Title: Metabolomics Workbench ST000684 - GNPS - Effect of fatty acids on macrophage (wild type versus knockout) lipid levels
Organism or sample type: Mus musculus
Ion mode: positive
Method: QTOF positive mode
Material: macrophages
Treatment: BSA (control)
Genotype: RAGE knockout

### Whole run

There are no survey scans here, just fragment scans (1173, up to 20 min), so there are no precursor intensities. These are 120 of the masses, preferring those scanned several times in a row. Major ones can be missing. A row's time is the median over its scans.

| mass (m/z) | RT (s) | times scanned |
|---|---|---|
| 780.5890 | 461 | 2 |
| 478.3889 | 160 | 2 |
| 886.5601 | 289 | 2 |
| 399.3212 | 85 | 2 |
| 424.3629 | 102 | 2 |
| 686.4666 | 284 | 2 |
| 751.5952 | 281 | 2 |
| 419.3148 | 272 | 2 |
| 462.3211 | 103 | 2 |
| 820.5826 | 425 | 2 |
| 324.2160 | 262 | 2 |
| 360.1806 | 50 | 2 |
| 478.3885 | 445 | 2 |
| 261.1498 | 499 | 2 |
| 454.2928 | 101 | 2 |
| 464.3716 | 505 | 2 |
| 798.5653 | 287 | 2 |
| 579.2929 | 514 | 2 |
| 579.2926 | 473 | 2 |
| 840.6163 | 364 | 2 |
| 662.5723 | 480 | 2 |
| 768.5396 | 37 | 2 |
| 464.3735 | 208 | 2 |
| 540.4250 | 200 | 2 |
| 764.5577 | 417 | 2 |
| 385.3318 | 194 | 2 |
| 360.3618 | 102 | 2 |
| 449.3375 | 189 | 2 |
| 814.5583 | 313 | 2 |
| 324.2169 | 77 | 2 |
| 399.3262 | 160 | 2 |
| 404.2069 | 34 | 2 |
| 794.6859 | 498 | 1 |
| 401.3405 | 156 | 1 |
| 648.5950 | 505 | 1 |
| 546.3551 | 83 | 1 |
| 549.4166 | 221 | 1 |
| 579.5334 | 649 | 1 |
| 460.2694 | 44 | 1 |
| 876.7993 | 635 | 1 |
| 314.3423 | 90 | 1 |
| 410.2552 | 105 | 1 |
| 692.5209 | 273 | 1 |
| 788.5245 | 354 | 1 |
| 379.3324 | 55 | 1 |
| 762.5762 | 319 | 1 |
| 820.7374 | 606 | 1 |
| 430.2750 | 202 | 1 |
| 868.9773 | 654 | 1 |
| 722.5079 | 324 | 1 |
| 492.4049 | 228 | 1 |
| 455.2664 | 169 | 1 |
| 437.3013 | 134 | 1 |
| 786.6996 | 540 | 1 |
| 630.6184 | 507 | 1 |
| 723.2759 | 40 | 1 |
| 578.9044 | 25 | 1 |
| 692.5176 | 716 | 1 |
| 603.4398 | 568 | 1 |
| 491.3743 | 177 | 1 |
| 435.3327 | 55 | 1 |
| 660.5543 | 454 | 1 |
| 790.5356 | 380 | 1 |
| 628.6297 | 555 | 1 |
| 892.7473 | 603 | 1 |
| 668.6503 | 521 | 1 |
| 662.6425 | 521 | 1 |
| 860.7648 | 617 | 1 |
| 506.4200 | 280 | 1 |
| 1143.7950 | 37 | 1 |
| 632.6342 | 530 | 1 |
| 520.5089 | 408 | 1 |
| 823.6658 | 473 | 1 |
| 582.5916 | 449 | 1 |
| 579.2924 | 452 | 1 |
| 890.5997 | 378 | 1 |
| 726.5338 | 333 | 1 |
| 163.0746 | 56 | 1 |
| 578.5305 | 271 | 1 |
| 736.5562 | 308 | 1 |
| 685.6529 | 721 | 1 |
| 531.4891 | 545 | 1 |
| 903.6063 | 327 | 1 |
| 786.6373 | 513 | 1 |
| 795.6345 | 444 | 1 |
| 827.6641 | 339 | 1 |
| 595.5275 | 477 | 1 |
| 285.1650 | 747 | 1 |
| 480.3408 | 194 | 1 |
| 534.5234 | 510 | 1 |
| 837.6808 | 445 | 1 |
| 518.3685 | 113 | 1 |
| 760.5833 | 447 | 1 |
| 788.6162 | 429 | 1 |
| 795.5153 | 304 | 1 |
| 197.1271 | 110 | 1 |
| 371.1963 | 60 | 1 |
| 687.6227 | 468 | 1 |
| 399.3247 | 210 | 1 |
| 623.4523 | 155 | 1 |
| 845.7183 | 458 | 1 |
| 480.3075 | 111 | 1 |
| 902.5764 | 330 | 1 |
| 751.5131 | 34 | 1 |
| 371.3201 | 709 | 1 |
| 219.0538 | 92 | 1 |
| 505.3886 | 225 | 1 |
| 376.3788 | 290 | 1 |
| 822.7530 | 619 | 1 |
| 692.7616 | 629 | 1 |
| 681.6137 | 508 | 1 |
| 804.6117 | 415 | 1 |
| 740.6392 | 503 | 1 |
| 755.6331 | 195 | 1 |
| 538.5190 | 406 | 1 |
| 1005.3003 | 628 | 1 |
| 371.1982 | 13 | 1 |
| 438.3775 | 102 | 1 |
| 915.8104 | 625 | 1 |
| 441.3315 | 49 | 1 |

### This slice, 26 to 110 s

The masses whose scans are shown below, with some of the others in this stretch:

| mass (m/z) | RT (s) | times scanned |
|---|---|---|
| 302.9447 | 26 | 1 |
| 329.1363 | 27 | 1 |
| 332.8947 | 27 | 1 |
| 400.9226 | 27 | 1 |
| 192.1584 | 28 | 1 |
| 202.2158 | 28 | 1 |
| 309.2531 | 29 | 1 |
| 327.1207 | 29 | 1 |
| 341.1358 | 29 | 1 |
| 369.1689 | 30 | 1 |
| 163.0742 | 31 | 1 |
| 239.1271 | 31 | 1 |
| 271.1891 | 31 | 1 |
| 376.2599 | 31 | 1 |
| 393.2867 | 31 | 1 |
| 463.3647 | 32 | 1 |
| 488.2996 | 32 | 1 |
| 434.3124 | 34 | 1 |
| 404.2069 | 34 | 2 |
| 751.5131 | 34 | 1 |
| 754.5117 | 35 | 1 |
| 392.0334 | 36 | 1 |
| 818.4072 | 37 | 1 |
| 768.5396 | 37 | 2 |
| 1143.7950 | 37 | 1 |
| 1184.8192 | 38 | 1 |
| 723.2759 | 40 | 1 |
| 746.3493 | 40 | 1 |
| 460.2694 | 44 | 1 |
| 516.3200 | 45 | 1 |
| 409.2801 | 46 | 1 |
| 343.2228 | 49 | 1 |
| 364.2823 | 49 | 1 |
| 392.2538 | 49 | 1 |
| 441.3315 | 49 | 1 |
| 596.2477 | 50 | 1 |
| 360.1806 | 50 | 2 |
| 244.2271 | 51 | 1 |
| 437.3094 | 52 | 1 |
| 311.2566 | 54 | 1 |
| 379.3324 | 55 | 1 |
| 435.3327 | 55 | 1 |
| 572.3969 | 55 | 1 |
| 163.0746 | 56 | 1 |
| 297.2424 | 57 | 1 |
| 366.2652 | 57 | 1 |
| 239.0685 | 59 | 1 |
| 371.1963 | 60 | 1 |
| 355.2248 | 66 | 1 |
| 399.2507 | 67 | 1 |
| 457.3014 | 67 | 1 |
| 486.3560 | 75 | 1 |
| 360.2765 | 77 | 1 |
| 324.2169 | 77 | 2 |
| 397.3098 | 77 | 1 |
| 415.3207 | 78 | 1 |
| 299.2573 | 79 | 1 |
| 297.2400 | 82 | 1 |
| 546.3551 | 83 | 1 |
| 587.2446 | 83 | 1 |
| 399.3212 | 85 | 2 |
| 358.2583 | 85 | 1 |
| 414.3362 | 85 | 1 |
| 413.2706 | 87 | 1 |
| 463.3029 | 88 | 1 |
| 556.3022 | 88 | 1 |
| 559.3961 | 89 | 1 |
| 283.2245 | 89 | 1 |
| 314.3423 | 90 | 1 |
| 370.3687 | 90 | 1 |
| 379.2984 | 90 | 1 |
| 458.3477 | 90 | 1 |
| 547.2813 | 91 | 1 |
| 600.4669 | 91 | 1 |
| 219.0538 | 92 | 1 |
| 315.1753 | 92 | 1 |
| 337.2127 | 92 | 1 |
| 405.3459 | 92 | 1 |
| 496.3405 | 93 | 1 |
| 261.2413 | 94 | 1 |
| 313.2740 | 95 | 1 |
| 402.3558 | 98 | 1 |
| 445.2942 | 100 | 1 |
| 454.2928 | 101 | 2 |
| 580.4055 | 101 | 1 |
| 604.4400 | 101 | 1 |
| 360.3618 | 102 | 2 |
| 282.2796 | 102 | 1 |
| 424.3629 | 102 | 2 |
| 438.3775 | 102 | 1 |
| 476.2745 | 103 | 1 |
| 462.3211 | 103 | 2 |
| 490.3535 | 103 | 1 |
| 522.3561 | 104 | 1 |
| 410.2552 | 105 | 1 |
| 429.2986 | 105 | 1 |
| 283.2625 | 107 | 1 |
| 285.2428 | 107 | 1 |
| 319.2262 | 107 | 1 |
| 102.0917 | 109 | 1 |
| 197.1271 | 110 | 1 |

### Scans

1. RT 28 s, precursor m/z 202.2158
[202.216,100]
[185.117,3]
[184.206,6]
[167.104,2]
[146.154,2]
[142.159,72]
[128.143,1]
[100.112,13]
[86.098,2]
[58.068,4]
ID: Composition C12H28NO+; not identified further. Confidence 1.00.
Peak assignments:
- 100.112: C6H14N+ loss of C6H14O
- 142.159: C9H20N+ loss of C3H8O
- 184.206: C12H26N+ loss of H2O
- 202.216: C12H28NO+ (precursor)

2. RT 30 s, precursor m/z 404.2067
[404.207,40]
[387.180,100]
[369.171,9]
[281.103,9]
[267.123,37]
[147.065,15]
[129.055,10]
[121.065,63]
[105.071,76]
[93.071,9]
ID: Ion C22H30NO6+, likely [M+NH4]+ of C22H26O6; structure open. Confidence 0.99.
Peak assignments:
- 105.071: C8H9+
- 121.065: C8H9O+
- 129.055: C6H9O3+
- 147.065: C6H11O4+
- 267.123: C14H19O5+ loss of C8H11NO
- 281.103: C14H17O6+ loss of C8H13N
- 369.171: C22H25O5+ loss of H2O + NH3
- 387.180: C22H27O6+ loss of NH3
- 404.207: C22H30NO6+ (precursor)
Ranked candidates for C22H26O6 [M+NH4]+:
- Cc1ccc(C2OC3COC(c4ccc(C)cc4)OC3C(C(O)CO)O2)cc1, p=0.47
- Cc1cccc(C2OC3COC(c4cccc(C)c4)OC3C(C(O)CO)O2)c1, p=0.06
- Cc1ccccc1C1OC2COC(c3ccccc3C)OC2C(C(O)CO)O1, p=0.05
- Cc1ccc(C2OCC(C3OC(c4ccc(C)cc4)OC3C(O)CO)O2)cc1, p=0.04
- not listed, p=0.38

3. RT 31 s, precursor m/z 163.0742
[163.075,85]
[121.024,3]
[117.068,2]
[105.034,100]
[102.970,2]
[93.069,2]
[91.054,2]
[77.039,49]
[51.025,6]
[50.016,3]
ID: Composition C10H11O2+; not identified further. Confidence 1.00.
Peak assignments:
- 77.039: C6H5+ loss of C4H6O2
- 105.034: C7H5O+ loss of C3H6O
- 163.075: C10H11O2+ (precursor)
Ranked candidates:
- Allyl benzoate, C=CCOC(=O)c1ccccc1 as [M+H]+, p=0.32
- Benzoylacetone, CC(=O)CC(=O)c1ccccc1 as [M+H]+, p=0.07
- cyclopropyl benzoate, O=C(OC1CC1)c1ccccc1 as [M+H]+, p=0.04
- 3-hydroxypropyl benzoate, O=C(OCCCO)c1ccccc1 as [M+H-H2O]+, p=0.03
- 2-hydroxypropyl benzoate, CC(O)COC(=O)c1ccccc1 as [M+H-H2O]+, p=0.03
- not listed, p=0.51

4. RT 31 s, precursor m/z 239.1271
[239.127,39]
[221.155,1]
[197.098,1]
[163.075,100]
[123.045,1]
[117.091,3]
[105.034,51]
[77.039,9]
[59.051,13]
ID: Ion C13H19O4+, likely [M+H]+ of C13H18O4; structure open. Confidence 0.98.
Peak assignments:
- 77.039: C6H5+ loss of C7H14O4
- 105.034: C7H5O+ loss of C6H14O3
- 163.075: C10H11O2+ loss of C3H8O2
- 239.127: C13H19O4+ (precursor)

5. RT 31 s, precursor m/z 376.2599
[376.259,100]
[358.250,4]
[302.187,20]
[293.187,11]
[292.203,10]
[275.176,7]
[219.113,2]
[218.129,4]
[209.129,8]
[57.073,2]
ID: Tentatively CC(C)(C)C(=O)Nc1cc(NC(=O)C(C)(C)C)cc(NC(=O)C(C)(C)C)c1 (C21H33N3O3, [M+H]+). Confidence 0.70. Likely class: Benzene and substituted derivatives.
Peak assignments:
- 209.129: C11H17N2O2+ loss of C10H17NO
- 218.129: C12H16N3O+ loss of C9H18O2
- 219.113: C12H15N2O2+ loss of C9H19NO
- 275.176: C16H23N2O2+ loss of C5H11NO
- 293.187: C16H25N2O3+ loss of C5H9N
- 302.187: C17H24N3O2+ loss of C4H10O
- 358.250: C21H32N3O2+ loss of H2O
- 376.259: C21H34N3O3+ (precursor)
Ranked candidates for C21H33N3O3 [M+H]+:
- CC(C)(C)C(=O)Nc1cc(NC(=O)C(C)(C)C)cc(NC(=O)C(C)(C)C)c1, p=0.70
- not listed, p=0.30

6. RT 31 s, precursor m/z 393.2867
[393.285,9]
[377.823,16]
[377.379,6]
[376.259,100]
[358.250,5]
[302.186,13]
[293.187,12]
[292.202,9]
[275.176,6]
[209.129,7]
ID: Elutes with scan 5, and the two masses fit one molecule, C21H33N3O3, as [M+H]+ there and [M+NH4]+ here. So this ion is probably C21H37N4O3+.
Peak assignments:
- 209.129: C11H17N2O2+ loss of C10H20N2O
- 275.176: C16H23N2O2+ loss of C5H14N2O
- 292.202: C16H26N3O2+ loss of C5H11NO
- 293.187: C16H25N2O3+ loss of C5H12N2
- 302.186: C19H26O3+•
- 358.250: C21H32N3O2+ loss of H2O + NH3
- 376.259: C21H34N3O3+ loss of NH3
- 393.285: C21H37N4O3+ (precursor)

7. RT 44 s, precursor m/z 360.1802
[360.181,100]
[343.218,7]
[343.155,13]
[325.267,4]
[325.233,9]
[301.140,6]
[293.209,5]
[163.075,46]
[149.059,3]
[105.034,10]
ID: Composition C20H26NO5+; not identified further. Confidence 0.97.
Peak assignments:
- 105.034: C7H5O+
- 149.059: C9H9O2+
- 163.075: C10H11O2+ loss of C10H15NO3
- 343.155: C20H23O5+ loss of NH3
- 360.181: C20H26NO5+ (precursor)

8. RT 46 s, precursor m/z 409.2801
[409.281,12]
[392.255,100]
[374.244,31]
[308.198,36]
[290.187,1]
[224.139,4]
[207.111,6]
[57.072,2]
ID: Ion formula probably C21H37N4O4+. Confidence 0.89.
Peak assignments:
- 207.111: C11H15N2O2+
- 224.139: C11H18N3O2+ loss of C10H19NO2
- 308.198: C16H26N3O3+ loss of C5H11NO
- 374.244: C21H32N3O3+ loss of H2O + NH3
- 392.255: C21H34N3O4+ loss of NH3
- 409.281: C21H37N4O4+ (precursor)

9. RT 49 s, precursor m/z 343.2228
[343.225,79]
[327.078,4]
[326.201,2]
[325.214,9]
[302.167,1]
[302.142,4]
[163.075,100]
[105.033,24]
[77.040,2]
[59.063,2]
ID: Formula C17H30N2O5 ([M+H]+), rings plus double bonds: 4. No structure assigned.
Peak assignments:
- 105.033: C7H5O+
- 163.075: C10H11O2+
- 325.214: C17H29N2O4+ loss of H2O
- 343.225: C17H31N2O5+ (precursor)

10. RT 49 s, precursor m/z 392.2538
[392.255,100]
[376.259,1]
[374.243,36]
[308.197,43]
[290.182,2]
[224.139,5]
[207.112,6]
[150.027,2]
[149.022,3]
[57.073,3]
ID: Composition C21H34N3O4+; not identified further. Confidence 1.00. Likely class: Benzene and substituted derivatives.
Peak assignments:
- 207.112: C11H15N2O2+ loss of C10H19NO2
- 224.139: C11H18N3O2+ loss of C10H16O2
- 308.197: C16H26N3O3+ loss of C5H8O
- 374.243: C21H32N3O3+ loss of H2O
- 392.255: C21H34N3O4+ (precursor)

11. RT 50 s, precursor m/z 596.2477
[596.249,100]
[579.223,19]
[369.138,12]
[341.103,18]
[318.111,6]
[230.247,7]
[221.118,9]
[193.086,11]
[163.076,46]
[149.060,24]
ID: Composition C32H38NO10+; not identified further. Confidence 0.93.
Peak assignments:
- 149.060: C9H9O2+
- 163.076: C10H11O2+
- 193.086: C11H13O3+
- 221.118: C16H15N+•
- 318.111: C20H16NO3+
- 369.138: C24H19NO3+•
- 579.223: C32H35O10+ loss of NH3
- 596.249: C32H38NO10+ (precursor)

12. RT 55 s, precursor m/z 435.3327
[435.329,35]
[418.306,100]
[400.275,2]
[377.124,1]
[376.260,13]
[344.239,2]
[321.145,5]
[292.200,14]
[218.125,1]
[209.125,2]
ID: Formula only (level 4): C24H42N4O3, [M+H]+.
Peak assignments:
- 292.200: C16H26N3O2+ loss of C8H17NO
- 376.260: C21H34N3O3+ loss of C3H9N
- 418.306: C24H40N3O3+ loss of NH3
- 435.329: C24H43N4O3+ (precursor)

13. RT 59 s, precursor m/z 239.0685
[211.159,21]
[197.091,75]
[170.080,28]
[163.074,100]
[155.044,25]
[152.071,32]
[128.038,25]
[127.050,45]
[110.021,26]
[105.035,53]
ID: Unassigned.

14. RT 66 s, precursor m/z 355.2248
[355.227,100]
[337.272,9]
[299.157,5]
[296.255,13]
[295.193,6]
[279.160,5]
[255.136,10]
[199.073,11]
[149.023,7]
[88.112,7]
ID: Small ions: 88.112 C5H14N+.

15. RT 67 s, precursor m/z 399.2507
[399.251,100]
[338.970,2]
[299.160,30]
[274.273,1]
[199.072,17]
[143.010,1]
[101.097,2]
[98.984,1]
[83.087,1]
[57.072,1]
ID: [M+H]+ of Tri(butoxyethyl)phosphate (C18H39O7P); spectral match. O(CCOCCCC)P(=O)(OCCOCCCC)OCCOCCCC Could also be CCCCOC(C)OP(=O)(OC(C)OCCCC)OC(C)OCCCC. Compound class: Organic phosphoric acids and derivatives.
Peak assignments:
- 98.984: H4O4P+
- 143.010: C2H8O5P+
- 199.072: C6H16O5P+
- 299.160: C12H28O6P+ loss of C6H12O
- 399.251: C18H40O7P+ (precursor)

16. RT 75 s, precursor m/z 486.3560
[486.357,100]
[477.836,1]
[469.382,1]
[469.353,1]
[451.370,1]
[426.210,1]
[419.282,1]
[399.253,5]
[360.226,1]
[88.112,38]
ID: Small ions: 88.112 C5H14N+. Ranked ion formulas (unconfirmed): C30H48NO4+ 0.44.

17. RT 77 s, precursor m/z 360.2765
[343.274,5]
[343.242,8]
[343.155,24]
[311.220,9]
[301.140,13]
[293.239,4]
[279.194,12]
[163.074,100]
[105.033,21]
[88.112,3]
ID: Ranked ion formulas (unconfirmed): C19H38NO5+ 0.29.

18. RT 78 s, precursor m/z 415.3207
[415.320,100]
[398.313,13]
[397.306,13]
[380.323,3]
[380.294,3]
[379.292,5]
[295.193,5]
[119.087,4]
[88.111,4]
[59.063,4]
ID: Ion formula probably C27H43O3+. This ion alone may not settle the call.

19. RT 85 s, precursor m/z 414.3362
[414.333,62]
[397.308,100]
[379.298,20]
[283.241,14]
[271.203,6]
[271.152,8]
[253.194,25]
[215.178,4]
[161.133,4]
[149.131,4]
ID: Composition C27H44NO2+; not identified further. Confidence 0.97.
Peak assignments:
- 253.194: C19H25+ loss of C8H19NO2
- 283.241: C21H31+ loss of C6H13NO2
- 379.298: C27H39O+ loss of H2O + NH3
- 397.308: C27H41O2+ loss of NH3
- 414.333: C27H44NO2+ (precursor)

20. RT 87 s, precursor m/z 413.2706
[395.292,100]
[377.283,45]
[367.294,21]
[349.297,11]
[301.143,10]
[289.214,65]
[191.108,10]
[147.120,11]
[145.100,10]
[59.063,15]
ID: Not annotated.

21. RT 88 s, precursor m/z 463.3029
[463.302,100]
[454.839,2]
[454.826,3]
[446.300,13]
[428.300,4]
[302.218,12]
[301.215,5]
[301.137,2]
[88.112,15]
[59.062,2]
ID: Composition C25H44NaO6+; not identified further. This ion alone may not settle the call.

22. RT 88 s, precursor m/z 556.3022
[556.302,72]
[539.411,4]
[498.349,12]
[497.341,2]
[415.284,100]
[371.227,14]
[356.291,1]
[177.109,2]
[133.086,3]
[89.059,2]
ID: Ion formula probably C28H47NO8P+. Confidence 0.75. Likely class: Glycerophospholipids.
Peak assignments:
- 415.284: C26H39O4+ loss of C2H8NO4P
- 556.302: C28H47NO8P+ (precursor)

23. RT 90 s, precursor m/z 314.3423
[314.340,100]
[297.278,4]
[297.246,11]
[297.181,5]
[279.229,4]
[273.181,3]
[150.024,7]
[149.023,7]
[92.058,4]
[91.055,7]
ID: Small ions: 91.055 C7H7+. Commonly read as 91.055 (benzyl or tropylium), though other structures fit.

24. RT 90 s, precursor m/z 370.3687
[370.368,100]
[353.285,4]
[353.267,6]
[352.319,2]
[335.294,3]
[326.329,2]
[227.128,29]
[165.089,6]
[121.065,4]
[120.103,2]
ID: Ion formula probably C23H48NO2+.

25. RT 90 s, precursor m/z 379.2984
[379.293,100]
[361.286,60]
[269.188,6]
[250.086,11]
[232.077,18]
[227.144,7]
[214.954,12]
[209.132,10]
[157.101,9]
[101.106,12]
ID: Neutral losses: H2O to 361.286. Ranked ion formulas (unconfirmed): C27H39O+ 0.89. Under C27H39O+: assigned product ions: 361.286 C27H37+, 227.144 C16H19O+, 209.132 C16H17+, 157.101 C12H13+.

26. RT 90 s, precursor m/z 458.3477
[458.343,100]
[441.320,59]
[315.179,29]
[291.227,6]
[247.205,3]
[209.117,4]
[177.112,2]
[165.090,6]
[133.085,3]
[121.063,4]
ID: Ion C25H48NO6+, likely [M+NH4]+ of C25H44O6; structure open. Confidence 0.99. Likely class: Benzene and substituted derivatives.
Peak assignments:
- 165.090: C10H13O2+
- 209.117: C12H17O3+
- 247.205: C17H27O+
- 315.179: C16H27O6+ loss of C9H21N
- 441.320: C25H45O6+ loss of NH3
- 458.343: C25H48NO6+ (precursor)
Ranked candidates for C25H44O6 [M+NH4]+:
- CCCCCCC(C)(C)c1ccc(OCCOCCOCCOCCOCCO)cc1, p=0.50
- CCCCCCCCCc1ccc(OCCOCCOCCOCCOCCO)cc1, p=0.06
- CCC(C)CCC(CC)c1ccc(OCCOCCOCCOCCOCCO)cc1, p=0.04
- CCCCCC(C)(CC)c1ccc(OCCOCCOCCOCCOCCO)cc1, p=0.04
- not listed, p=0.36

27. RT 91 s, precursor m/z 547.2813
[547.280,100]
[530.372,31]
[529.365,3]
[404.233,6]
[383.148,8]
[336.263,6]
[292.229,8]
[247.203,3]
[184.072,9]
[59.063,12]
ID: Not annotated.

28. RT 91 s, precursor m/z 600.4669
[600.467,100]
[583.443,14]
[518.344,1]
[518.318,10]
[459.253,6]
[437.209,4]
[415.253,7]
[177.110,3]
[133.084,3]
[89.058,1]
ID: Ion formula probably C30H66NO10+. This spectrum alone may not be enough to confirm it.

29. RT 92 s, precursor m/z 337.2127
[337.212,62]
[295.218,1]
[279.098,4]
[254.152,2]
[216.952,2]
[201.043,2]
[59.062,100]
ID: Composition C18H29N2O4+; not identified further. This ion alone may not settle the call. Some main peaks are unassigned, so the spectrum may be mixed.

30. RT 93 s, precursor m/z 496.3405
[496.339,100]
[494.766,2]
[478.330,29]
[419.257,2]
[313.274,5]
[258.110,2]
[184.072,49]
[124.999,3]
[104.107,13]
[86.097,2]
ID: Fragments are those of a lysophosphatidylcholine. Mass fits LPC 16:0, C24H50NO7P, as [M+H]+. The spectrum gives chain length, not branching or attachment site.
Peak assignments:
- 86.097: C5H12N+
- 104.107: C5H14NO+
- 124.999: C2H6O4P+
- 184.072: C5H15NO4P+
- 313.274: C19H37O3+ loss of C5H14NO4P
- 478.330: C24H49NO6P+ loss of H2O
- 496.339: C24H51NO7P+ (precursor)

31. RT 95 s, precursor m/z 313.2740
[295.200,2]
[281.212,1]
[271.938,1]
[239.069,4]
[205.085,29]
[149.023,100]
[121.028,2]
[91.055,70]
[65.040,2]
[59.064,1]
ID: Composition C19H37O3+; not identified further. Possibly formed in the source.

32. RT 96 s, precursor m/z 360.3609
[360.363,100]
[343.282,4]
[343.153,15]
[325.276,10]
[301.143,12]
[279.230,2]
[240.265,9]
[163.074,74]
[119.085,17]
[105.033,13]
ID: Composition C25H46N+; not identified further. This scan alone may not settle the call.

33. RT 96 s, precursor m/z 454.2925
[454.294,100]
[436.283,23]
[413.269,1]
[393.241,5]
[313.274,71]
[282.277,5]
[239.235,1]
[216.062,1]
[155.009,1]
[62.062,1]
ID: [M+H]+ of LPE 16:0, C21H44NO7P (rule-based lipid annotation).
Peak assignments:
- 282.277: C18H36NO+ loss of C3H9O6P
- 313.274: C19H37O3+ loss of C2H8NO4P
- 393.241: C19H38O6P+ loss of C2H7NO
- 436.283: C21H43NO6P+ loss of H2O
- 454.294: C21H45NO7P+ (precursor)

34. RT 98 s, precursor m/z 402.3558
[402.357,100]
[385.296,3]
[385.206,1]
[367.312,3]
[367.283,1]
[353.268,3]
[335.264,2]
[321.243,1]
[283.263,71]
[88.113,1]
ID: Ranked ion formulas (unconfirmed): C23H48NO4+ 0.37.

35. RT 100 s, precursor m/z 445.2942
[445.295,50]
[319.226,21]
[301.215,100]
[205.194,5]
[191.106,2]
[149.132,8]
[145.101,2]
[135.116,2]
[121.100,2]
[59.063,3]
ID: Ion formula probably C27H41O5+. Confidence 0.57.
Peak assignments:
- 149.132: C11H17+
- 205.194: C15H25+
- 301.215: C20H29O2+ loss of C7H12O3
- 319.226: C20H31O3+ loss of C7H10O2
- 445.295: C27H41O5+ (precursor)

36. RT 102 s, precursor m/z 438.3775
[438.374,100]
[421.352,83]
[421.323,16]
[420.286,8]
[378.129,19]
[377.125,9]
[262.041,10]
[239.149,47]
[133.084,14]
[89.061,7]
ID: Neutral losses: NH3 to 421.352.

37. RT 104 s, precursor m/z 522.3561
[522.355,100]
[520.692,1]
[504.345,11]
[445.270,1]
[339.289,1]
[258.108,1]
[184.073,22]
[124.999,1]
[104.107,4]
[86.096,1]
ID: Fragments are those of a lysophosphatidylcholine. Mass fits LPC 18:1, C26H52NO7P, as [M+H]+.
Peak assignments:
- 104.107: C5H14NO+
- 124.999: C2H6O4P+
- 184.073: C5H15NO4P+
- 339.289: C21H39O3+ loss of C5H14NO4P
- 504.345: C26H51NO6P+ loss of H2O
- 522.355: C26H53NO7P+ (precursor)

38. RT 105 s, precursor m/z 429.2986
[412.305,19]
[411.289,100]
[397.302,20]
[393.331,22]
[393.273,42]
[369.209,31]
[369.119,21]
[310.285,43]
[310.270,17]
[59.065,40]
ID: Ion formula probably C27H41O4+.

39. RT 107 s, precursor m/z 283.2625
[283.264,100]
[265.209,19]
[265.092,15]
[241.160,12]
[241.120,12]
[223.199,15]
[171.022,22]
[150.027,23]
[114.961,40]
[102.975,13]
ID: Ion formula probably C18H35O2+.

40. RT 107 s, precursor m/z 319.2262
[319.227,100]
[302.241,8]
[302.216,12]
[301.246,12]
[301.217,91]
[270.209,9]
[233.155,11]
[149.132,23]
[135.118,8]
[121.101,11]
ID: Composition C20H31O3+; not identified further. Confidence 1.00.
Peak assignments:
- 121.101: C9H13+ loss of C11H18O3
- 149.132: C11H17+ loss of C9H14O3
- 301.217: C20H29O2+ loss of H2O
- 319.227: C20H31O3+ (precursor)

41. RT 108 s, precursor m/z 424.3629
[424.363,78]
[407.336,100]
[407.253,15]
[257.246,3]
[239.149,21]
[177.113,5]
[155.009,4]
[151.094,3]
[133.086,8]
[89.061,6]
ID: Laureth-5, CCCCCCCCCCCCOCCOCCOCCOCCOCCO or a close isomer (C22H46O6, [M+NH4]+). Confidence 0.90. Likely class: Organooxygen compounds.
Peak assignments:
- 239.149: C10H23O6+ loss of C12H27N
- 407.336: C22H47O6+ loss of NH3
- 424.363: C22H50NO6+ (precursor)
Ranked candidates for C22H46O6 [M+NH4]+:
- Laureth-5, CCCCCCCCCCCCOCCOCCOCCOCCOCCO, p=0.49
- CCCCCCCCCCC(C)OCCOCCOCCOCCOCCO, p=0.04
- not listed, p=0.47

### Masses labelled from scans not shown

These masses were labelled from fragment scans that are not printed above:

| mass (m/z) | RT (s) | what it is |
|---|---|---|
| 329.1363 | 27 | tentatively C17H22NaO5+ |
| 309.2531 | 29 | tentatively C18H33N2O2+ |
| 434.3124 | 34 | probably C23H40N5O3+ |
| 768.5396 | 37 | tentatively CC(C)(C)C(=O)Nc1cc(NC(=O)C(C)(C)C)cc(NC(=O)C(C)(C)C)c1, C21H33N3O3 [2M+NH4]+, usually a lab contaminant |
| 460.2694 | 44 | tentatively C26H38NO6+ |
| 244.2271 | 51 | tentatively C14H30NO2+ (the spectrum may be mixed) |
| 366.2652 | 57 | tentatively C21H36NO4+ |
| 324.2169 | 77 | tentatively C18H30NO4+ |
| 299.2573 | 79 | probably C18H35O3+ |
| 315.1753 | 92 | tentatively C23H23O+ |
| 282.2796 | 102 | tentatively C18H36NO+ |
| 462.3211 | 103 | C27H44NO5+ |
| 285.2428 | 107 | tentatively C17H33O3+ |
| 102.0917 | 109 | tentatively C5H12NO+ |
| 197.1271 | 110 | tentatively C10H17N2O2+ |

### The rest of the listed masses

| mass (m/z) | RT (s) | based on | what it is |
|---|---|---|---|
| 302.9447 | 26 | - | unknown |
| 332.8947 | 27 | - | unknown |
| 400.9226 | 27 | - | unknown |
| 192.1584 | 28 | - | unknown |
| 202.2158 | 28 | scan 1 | C12H28NO+ |
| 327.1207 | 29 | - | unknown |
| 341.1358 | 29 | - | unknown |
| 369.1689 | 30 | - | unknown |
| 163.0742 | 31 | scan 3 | C10H11O2+ |
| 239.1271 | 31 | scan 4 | probably C13H18O4 [M+H]+ |
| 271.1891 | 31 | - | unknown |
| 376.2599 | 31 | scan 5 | tentatively CC(C)(C)C(=O)Nc1cc(NC(=O)C(C)(C)C)cc(NC(=O)C(C)(C)C)c1, C21H33N3O3 [M+H]+, usually a lab contaminant |
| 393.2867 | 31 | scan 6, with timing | probably [M+NH4]+ of the molecule that gives 376.2599 (C21H33N3O3), usually a lab contaminant |
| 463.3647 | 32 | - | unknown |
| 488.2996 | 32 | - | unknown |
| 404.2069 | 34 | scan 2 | probably C22H26O6 [M+NH4]+ |
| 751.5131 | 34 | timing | probably [2M+H]+ of the molecule that gives 376.2599 (C21H33N3O3), usually a lab contaminant |
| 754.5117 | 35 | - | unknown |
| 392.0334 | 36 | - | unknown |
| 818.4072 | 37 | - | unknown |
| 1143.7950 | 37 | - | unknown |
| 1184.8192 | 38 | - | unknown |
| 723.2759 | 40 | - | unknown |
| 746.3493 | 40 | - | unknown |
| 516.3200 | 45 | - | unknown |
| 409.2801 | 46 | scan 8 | tentatively C21H37N4O4+ |
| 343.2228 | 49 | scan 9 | probably C17H30N2O5 [M+H]+ |
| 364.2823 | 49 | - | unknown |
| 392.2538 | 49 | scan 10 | C21H34N3O4+ |
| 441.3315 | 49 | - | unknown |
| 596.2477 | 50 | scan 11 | C32H38NO10+ |
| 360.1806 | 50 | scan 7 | C20H26NO5+ |
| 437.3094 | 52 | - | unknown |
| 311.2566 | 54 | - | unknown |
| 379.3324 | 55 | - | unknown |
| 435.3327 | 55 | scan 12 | probably C24H42N4O3 [M+H]+ |
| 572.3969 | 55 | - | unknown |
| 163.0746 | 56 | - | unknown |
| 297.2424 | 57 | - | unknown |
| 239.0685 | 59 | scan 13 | unknown |
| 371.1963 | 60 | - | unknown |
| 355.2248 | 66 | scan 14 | unknown |
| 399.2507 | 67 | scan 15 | putatively Tri(butoxyethyl)phosphate or an isomer, C18H39O7P [M+H]+, usually a lab contaminant |
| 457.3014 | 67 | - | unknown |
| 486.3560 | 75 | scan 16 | unknown |
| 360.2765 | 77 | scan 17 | unknown |
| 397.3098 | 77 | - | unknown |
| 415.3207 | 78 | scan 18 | tentatively C27H43O3+ |
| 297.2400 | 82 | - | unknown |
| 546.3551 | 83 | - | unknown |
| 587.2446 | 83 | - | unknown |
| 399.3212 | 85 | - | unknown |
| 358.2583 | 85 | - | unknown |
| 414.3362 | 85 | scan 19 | C27H44NO2+ |
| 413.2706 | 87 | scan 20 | unknown |
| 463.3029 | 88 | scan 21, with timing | probably [M+Na]+ of the molecule that gives 458.3477 (C25H44O6) |
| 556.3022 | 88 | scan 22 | tentatively C28H47NO8P+ |
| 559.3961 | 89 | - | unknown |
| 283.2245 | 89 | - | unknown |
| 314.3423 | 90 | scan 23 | unknown |
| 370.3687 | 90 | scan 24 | tentatively C23H48NO2+ |
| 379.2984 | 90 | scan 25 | unknown |
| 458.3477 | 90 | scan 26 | probably C25H44O6 [M+NH4]+ |
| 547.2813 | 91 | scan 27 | unknown |
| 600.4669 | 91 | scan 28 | tentatively C30H66NO10+ |
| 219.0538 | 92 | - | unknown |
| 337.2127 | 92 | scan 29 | probably C18H29N2O4+ (the spectrum may be mixed) |
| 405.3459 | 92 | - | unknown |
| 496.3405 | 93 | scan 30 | LPC 16:0, C24H50NO7P [M+H]+ |
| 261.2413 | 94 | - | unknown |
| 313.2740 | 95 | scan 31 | probably C19H37O3+ |
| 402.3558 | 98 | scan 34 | unknown |
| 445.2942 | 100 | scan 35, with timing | tentatively C27H41O5+, though it may just be [M+K]+ of the molecule that gives 424.3629 (Laureth-5 or an isomer), usually a lab contaminant |
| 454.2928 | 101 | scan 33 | LPE 16:0, C21H44NO7P [M+H]+ |
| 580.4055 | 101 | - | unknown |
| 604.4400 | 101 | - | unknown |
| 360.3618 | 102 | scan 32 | probably C25H46N+ |
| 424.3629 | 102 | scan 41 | Laureth-5 or an isomer, C22H46O6 [M+NH4]+, usually a lab contaminant |
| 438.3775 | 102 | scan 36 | unknown |
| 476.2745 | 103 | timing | probably [M+Na]+ of the molecule that gives 454.2928 (LPE 16:0) |
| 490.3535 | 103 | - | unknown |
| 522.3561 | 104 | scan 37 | LPC 18:1, C26H52NO7P [M+H]+ |
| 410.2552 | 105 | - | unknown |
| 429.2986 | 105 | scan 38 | tentatively C27H41O4+ |
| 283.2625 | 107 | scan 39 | tentatively C18H35O2+ |
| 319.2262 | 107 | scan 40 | C20H31O3+ |

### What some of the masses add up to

- At 31 s, 3 masses probably come from one molecule, tentatively CC(C)(C)C(=O)Nc1cc(NC(=O)C(C)(C)C)cc(NC(=O)C(C)(C)C)c1 (C21H33N3O3), usually a lab contaminant: 376.2599 [M+H]+, 393.2867 [M+NH4]+ and 751.5131 [2M+H]+.
- At 90 s, 2 masses probably come from one molecule, C25H44O6: 458.3477 [M+NH4]+ and 463.3029 [M+Na]+.
- At 101 s, 2 masses probably come from one molecule, LPE 16:0 (C21H44NO7P): 454.2928 [M+H]+ and 476.2745 [M+Na]+.